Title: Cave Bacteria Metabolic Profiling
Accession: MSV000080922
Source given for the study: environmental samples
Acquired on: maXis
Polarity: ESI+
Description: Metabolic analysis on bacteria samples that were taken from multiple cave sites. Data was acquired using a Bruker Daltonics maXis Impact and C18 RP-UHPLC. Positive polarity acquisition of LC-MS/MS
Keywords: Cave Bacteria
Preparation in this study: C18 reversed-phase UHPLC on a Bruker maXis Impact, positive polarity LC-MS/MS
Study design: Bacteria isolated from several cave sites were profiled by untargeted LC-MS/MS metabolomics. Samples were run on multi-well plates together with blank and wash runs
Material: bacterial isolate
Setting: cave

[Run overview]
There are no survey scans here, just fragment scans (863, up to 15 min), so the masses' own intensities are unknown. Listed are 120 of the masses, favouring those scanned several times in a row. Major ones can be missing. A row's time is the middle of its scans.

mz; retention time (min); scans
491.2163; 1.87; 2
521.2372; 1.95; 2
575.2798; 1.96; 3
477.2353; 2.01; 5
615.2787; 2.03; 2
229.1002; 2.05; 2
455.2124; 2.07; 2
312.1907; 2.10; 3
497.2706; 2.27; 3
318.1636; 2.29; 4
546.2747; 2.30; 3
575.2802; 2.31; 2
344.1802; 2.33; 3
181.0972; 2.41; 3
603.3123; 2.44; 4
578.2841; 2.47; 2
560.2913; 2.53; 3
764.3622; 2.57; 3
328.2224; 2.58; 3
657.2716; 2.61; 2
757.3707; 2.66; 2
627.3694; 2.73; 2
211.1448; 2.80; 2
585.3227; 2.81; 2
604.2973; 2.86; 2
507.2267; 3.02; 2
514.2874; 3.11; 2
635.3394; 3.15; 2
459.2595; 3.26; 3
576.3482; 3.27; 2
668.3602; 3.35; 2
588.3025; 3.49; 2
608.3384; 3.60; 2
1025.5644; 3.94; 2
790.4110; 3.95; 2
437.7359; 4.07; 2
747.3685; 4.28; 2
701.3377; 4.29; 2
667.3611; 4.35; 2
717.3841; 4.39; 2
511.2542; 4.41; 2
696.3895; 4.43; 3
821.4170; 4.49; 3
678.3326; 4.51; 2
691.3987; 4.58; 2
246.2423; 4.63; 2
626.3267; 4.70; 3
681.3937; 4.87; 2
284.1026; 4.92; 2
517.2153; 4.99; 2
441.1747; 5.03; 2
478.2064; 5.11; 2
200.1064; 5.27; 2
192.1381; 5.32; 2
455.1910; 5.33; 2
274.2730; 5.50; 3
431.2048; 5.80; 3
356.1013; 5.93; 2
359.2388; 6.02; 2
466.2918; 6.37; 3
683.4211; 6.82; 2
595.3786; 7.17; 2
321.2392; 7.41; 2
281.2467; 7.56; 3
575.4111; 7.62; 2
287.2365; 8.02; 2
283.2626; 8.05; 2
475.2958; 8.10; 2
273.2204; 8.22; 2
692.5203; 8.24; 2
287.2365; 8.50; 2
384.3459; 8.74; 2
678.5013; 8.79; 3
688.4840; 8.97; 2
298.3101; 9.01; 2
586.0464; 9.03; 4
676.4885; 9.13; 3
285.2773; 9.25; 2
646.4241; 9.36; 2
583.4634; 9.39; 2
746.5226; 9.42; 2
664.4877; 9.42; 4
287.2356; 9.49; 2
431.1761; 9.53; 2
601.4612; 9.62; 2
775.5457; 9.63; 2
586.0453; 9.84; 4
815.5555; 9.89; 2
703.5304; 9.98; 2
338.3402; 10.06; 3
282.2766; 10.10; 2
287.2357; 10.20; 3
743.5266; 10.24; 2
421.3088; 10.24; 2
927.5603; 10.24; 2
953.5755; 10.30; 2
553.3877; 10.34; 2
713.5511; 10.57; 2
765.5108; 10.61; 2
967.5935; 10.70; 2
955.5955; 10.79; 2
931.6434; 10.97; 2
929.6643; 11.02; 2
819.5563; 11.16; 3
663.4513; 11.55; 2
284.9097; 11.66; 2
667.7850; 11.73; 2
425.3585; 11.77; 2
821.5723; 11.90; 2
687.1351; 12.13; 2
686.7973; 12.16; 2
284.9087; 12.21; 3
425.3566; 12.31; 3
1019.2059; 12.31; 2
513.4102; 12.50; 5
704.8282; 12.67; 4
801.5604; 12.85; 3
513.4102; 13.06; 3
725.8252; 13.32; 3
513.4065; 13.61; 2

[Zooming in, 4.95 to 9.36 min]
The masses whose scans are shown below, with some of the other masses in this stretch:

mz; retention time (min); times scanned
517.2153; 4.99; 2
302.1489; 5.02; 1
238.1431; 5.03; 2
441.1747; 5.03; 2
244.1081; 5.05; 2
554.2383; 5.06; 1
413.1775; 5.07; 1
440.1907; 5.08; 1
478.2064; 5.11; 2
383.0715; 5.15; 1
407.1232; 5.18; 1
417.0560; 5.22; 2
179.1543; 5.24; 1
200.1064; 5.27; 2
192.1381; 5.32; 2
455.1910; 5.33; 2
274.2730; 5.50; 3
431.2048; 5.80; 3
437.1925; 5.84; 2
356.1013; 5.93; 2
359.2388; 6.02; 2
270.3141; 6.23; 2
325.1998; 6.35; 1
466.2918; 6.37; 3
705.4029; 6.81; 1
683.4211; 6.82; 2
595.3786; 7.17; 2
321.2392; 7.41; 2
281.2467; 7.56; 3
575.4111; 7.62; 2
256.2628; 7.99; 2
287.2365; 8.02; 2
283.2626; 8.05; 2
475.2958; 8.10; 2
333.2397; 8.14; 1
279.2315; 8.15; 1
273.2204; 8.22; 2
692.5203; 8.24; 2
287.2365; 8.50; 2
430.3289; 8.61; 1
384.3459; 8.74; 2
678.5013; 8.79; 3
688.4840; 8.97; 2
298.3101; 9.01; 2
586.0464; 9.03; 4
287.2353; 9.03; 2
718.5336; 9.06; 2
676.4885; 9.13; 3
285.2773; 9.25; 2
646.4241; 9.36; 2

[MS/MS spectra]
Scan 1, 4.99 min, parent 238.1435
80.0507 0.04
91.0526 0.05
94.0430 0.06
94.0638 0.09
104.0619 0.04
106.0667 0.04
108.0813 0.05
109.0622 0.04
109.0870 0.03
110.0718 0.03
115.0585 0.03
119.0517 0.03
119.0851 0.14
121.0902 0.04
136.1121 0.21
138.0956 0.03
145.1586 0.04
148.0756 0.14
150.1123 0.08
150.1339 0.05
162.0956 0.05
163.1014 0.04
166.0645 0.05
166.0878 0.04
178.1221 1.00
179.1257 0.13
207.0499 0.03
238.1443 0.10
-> Fragment formulas: 178.1221 C11H16NO+, 136.1121 C9H14N+. Tentative composition C13H20NO3+.

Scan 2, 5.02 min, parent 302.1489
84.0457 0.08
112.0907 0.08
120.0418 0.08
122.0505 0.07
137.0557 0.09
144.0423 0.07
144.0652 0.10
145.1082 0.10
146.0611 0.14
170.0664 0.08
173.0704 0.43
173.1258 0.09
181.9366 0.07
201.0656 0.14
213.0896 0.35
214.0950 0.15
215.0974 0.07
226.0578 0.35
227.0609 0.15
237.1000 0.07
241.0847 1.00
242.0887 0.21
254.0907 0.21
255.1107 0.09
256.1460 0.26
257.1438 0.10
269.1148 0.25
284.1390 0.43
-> Peaks explained: 284.1390 C16H18N3O2+, 241.0847 C15H13O3+, 173.0704 C10H9N2O+. Tentative composition C16H20N3O3+.
Possible structures for C16H19N3O3 [M+H]+ (probability): CCCCc1nc(Nc2ccc(C)cc2C(=O)O)c(C=O)[nH]1, p=0.19 | other, p=0.81

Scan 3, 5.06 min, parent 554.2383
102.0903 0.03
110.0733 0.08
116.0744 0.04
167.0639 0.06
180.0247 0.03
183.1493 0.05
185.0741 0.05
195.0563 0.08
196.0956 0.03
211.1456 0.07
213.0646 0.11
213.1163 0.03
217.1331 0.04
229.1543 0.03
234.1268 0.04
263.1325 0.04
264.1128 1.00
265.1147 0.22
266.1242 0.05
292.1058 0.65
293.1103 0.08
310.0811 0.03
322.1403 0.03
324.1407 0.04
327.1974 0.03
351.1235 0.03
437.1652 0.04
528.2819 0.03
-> Tentative composition C31H32N5O5+.

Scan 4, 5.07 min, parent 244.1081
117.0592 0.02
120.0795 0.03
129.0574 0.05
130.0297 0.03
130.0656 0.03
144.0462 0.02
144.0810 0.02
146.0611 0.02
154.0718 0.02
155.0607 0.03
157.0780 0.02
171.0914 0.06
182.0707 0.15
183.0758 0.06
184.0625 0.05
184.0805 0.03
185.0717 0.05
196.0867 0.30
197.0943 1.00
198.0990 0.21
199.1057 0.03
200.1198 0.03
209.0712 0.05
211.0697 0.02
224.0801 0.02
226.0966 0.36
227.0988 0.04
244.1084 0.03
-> Fragment formulas: 226.0966 C13H12N3O+, 209.0712 C13H9N2O+, 196.0867 C12H10N3+, 185.0717 C11H9N2O+, 182.0707 C11H8N3+, 171.0914 C11H11N2+. Likely formula C13H13N3O2 ([M+H]+, ion C13H14N3O2+).

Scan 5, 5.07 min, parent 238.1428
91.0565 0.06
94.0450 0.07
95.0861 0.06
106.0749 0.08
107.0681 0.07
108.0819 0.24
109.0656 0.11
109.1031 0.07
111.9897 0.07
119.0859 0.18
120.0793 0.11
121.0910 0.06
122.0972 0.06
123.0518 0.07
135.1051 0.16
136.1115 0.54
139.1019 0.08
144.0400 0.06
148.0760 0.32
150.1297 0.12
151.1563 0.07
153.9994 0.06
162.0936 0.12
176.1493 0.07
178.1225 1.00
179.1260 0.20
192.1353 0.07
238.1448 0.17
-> Fragment formulas: 178.1225 C11H16NO+, 150.1297 C10H16N+, 148.0760 C9H10NO+, 136.1115 C9H14N+, 119.0859 C9H11+, 108.0819 C7H10N+. Tentative composition C13H20NO3+.

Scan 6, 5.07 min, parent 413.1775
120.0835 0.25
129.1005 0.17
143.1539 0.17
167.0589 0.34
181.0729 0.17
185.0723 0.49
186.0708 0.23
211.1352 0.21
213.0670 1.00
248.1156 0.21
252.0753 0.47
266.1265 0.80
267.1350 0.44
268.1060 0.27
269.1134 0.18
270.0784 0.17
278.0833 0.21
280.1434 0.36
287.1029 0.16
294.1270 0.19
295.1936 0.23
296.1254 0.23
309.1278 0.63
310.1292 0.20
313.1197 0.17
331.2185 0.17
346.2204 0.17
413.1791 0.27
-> Tentatively CC(C)C(NC(=O)c1cc2c(cn1)[nH]c1ccccc12)C(=O)NC(C(=O)O)C(C)O or a related isomer (C21H24N4O5, [M+H]+). A better scan would help confirm this.

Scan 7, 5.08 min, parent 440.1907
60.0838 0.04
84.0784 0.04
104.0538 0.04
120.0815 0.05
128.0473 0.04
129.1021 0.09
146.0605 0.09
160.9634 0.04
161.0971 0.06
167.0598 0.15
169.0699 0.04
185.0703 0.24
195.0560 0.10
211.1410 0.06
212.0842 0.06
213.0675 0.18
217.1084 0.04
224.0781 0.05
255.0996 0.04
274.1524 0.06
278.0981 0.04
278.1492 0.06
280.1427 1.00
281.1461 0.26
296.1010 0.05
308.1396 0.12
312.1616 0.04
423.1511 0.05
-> Likely formula C22H25N5O5 ([M+H]+, ion C22H26N5O5+). A better scan would help confirm this.
Possible structures for C22H25N5O5 [M+H]+ (probability): CC(C)CC(NC(=O)c1cc2c(cn1)[nH]c1ccccc12)C(=O)NC(CC(N)=O)C(=O)O (in silico), p=0.13 | other, p=0.87

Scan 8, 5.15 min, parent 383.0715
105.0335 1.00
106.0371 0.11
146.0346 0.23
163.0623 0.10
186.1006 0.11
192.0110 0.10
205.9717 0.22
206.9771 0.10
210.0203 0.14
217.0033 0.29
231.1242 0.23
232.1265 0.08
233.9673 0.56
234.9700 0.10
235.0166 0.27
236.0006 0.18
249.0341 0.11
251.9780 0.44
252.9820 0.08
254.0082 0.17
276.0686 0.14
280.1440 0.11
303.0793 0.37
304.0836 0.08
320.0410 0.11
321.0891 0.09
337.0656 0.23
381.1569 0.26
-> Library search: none. Candidate ion formulas, none certain: C16H19N2O5S2+, score 0.23. Mass differences fit CH2O2 to 337.0656.

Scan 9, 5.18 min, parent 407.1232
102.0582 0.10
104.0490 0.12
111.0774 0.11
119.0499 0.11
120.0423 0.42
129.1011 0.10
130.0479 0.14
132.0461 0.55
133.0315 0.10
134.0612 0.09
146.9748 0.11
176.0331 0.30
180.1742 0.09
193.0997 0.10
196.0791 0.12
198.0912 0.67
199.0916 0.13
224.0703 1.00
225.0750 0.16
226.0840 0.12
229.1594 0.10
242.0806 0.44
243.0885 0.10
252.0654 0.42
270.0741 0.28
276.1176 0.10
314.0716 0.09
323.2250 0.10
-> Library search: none. Candidate ion formulas, none certain: C14H23N4O8S+, score 0.09.

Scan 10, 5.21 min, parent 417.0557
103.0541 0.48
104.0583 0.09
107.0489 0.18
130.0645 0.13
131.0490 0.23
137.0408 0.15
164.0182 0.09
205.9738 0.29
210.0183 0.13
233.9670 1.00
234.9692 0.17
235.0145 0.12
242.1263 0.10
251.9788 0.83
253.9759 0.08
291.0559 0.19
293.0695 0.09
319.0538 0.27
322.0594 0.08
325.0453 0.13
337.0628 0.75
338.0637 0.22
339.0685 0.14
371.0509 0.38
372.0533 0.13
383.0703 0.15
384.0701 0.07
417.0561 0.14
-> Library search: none. Candidate ion formulas, none certain: C19H17N2O5S2+, score 0.15. Mass differences fit H2S to 383.0703, CH2O2 to 371.0509.

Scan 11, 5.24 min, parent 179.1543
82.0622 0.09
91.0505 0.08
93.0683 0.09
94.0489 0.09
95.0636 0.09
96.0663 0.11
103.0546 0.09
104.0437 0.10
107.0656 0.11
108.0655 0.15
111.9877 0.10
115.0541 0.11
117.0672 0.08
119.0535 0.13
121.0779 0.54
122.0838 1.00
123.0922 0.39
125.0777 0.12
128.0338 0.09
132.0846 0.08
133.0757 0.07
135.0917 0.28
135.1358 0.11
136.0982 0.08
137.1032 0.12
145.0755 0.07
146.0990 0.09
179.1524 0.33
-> Peaks explained: 135.0917 C8H11N2+, 123.0922 C7H11N2+, 121.0779 C7H9N2+. Likely formula C11H18N2 ([M+H]+, ion C11H19N2+).
Possible structures for C11H18N2 [M+H]+ (probability): Cc1cnc(C)c(CCC(C)C)n1, p=0.13 | 2-ethyl-3-(2-methylbutyl)pyrazine, CCc1nccnc1CC(C)CC, p=0.13 | 2,3-dimethyl-5-(2-methylbutyl)pyrazine, CCC(C)Cc1cnc(C)c(C)n1, p=0.08 | other, p=0.66

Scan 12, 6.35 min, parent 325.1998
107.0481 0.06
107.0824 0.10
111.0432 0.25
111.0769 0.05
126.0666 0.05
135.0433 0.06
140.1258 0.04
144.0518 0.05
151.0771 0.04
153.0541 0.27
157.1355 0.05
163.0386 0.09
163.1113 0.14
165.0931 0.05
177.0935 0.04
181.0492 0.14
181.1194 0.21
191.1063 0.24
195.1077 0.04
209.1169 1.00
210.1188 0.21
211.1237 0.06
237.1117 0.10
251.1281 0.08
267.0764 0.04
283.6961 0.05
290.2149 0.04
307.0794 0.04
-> Fragment formulas: 209.1169 C12H17O3+, 153.0541 C8H9O3+, 111.0432 C6H7O2+. Likely formula C18H28O5 ([M+H]+, ion C18H29O5+).

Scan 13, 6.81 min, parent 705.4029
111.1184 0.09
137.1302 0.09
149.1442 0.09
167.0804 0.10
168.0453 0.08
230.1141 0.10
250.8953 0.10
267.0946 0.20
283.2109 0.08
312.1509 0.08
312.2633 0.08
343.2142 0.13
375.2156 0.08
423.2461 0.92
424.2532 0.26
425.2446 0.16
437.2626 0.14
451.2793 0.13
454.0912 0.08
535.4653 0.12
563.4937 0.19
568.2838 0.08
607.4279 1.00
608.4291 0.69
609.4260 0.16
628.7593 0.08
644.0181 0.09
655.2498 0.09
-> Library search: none. Formula: undetermined. Mass differences fit H3PO4 to 607.4279. Small ions: 111.1184 C8H15+.

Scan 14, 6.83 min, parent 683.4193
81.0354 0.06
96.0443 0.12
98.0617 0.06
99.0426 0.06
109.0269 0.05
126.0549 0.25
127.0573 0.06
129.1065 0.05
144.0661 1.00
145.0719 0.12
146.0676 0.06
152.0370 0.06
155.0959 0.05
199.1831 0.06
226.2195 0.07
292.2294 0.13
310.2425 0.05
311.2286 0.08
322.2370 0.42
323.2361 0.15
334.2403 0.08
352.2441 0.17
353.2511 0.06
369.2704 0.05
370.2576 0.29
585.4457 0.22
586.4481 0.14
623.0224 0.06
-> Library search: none. Formula: undetermined. Mass differences fit H3PO4 to 585.4457. Small ions: 98.0617 C5H8NO+, 81.0354 C5H5O+.

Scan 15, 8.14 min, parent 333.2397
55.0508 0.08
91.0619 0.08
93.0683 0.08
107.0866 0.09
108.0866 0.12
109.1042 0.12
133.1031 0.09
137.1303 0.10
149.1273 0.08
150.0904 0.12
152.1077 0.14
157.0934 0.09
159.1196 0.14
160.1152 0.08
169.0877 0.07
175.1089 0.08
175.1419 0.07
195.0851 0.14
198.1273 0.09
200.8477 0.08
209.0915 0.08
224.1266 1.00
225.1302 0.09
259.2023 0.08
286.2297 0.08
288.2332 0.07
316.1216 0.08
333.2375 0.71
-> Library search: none. Candidate ion formulas, none certain: C16H33N2O5+, score 0.09. Small ions: 107.0866 C8H11+.

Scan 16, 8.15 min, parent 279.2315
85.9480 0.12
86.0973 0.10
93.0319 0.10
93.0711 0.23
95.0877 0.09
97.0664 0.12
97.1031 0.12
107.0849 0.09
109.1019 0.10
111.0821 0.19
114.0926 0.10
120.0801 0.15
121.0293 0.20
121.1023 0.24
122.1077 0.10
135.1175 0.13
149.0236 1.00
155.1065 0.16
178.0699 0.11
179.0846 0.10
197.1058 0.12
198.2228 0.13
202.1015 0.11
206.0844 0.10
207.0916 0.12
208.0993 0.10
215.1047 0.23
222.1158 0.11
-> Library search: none. Formula: undetermined. Small ions: 135.1175 C10H15+, 121.1023 C9H13+, 111.0821 C7H11O+, 97.1031 C7H13+, 93.0711 C7H9+.

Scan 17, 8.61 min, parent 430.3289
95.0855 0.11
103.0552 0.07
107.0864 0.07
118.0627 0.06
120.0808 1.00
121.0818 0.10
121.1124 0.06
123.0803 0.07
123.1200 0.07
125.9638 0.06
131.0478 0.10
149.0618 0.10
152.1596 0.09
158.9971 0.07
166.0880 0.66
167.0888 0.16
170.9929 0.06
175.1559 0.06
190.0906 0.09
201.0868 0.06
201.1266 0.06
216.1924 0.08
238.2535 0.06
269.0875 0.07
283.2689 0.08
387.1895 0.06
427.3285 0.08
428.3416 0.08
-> Assigned product ions: 166.0880 C9H12NO2+, 131.0478 C9H7O+, 123.0803 C8H11O+, 120.0808 C8H10N+, 103.0552 C8H7+, 95.0855 C7H11+. The ion is C27H44NO3+.

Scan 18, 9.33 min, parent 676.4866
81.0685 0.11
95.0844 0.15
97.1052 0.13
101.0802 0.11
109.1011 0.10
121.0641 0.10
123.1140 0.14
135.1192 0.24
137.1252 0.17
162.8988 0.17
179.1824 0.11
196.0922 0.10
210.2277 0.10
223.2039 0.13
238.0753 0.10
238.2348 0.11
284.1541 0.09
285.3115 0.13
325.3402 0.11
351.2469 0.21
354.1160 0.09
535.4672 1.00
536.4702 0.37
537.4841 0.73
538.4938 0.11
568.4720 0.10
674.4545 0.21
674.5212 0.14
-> Assigned ions: 223.2039 C15H27O+, 95.0844 C7H11+. Likely the lipid PE 31:1 (C36H70NO8P, [M+H]+).

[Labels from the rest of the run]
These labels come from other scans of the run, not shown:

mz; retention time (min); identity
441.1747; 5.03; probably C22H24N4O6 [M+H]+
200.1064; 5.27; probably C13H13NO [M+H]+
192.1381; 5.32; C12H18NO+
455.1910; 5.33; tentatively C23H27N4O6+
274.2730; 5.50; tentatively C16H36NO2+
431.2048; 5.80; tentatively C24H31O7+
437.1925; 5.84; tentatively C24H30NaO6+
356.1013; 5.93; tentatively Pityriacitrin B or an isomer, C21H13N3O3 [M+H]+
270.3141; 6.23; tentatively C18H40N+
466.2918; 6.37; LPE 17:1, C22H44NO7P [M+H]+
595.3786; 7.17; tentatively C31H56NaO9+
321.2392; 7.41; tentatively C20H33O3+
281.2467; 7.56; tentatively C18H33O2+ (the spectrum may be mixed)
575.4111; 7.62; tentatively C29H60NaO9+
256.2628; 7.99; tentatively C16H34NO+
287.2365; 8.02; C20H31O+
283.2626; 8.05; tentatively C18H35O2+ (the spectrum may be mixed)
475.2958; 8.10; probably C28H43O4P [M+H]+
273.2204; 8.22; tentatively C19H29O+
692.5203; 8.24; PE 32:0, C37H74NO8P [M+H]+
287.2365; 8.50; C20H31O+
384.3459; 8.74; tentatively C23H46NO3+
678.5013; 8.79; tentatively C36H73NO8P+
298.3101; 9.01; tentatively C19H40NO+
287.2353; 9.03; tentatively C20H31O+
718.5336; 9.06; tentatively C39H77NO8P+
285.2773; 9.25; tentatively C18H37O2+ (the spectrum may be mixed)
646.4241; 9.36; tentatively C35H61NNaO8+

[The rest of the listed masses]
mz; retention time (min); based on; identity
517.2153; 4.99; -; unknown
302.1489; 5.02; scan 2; tentatively C16H20N3O3+
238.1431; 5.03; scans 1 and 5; tentatively C13H20NO3+
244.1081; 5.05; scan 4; probably C13H13N3O2 [M+H]+
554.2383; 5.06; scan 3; tentatively C31H32N5O5+
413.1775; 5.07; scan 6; tentatively CC(C)C(NC(=O)c1cc2c(cn1)[nH]c1ccccc12)C(=O)NC(C(=O)O)C(C)O or an isomer, C21H24N4O5 [M+H]+
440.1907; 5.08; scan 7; probably C22H25N5O5 [M+H]+
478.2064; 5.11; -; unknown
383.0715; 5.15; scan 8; unknown
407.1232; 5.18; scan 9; unknown
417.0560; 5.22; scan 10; unknown
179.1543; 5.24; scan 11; probably C11H18N2 [M+H]+
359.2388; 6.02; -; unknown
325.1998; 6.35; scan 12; probably C18H28O5 [M+H]+
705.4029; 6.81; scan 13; unknown
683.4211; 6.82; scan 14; unknown
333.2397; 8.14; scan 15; unknown
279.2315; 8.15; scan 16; unknown
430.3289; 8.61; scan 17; C27H44NO3+
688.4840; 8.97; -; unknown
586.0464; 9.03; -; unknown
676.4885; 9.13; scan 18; likely PE 31:1, C36H70NO8P [M+H]+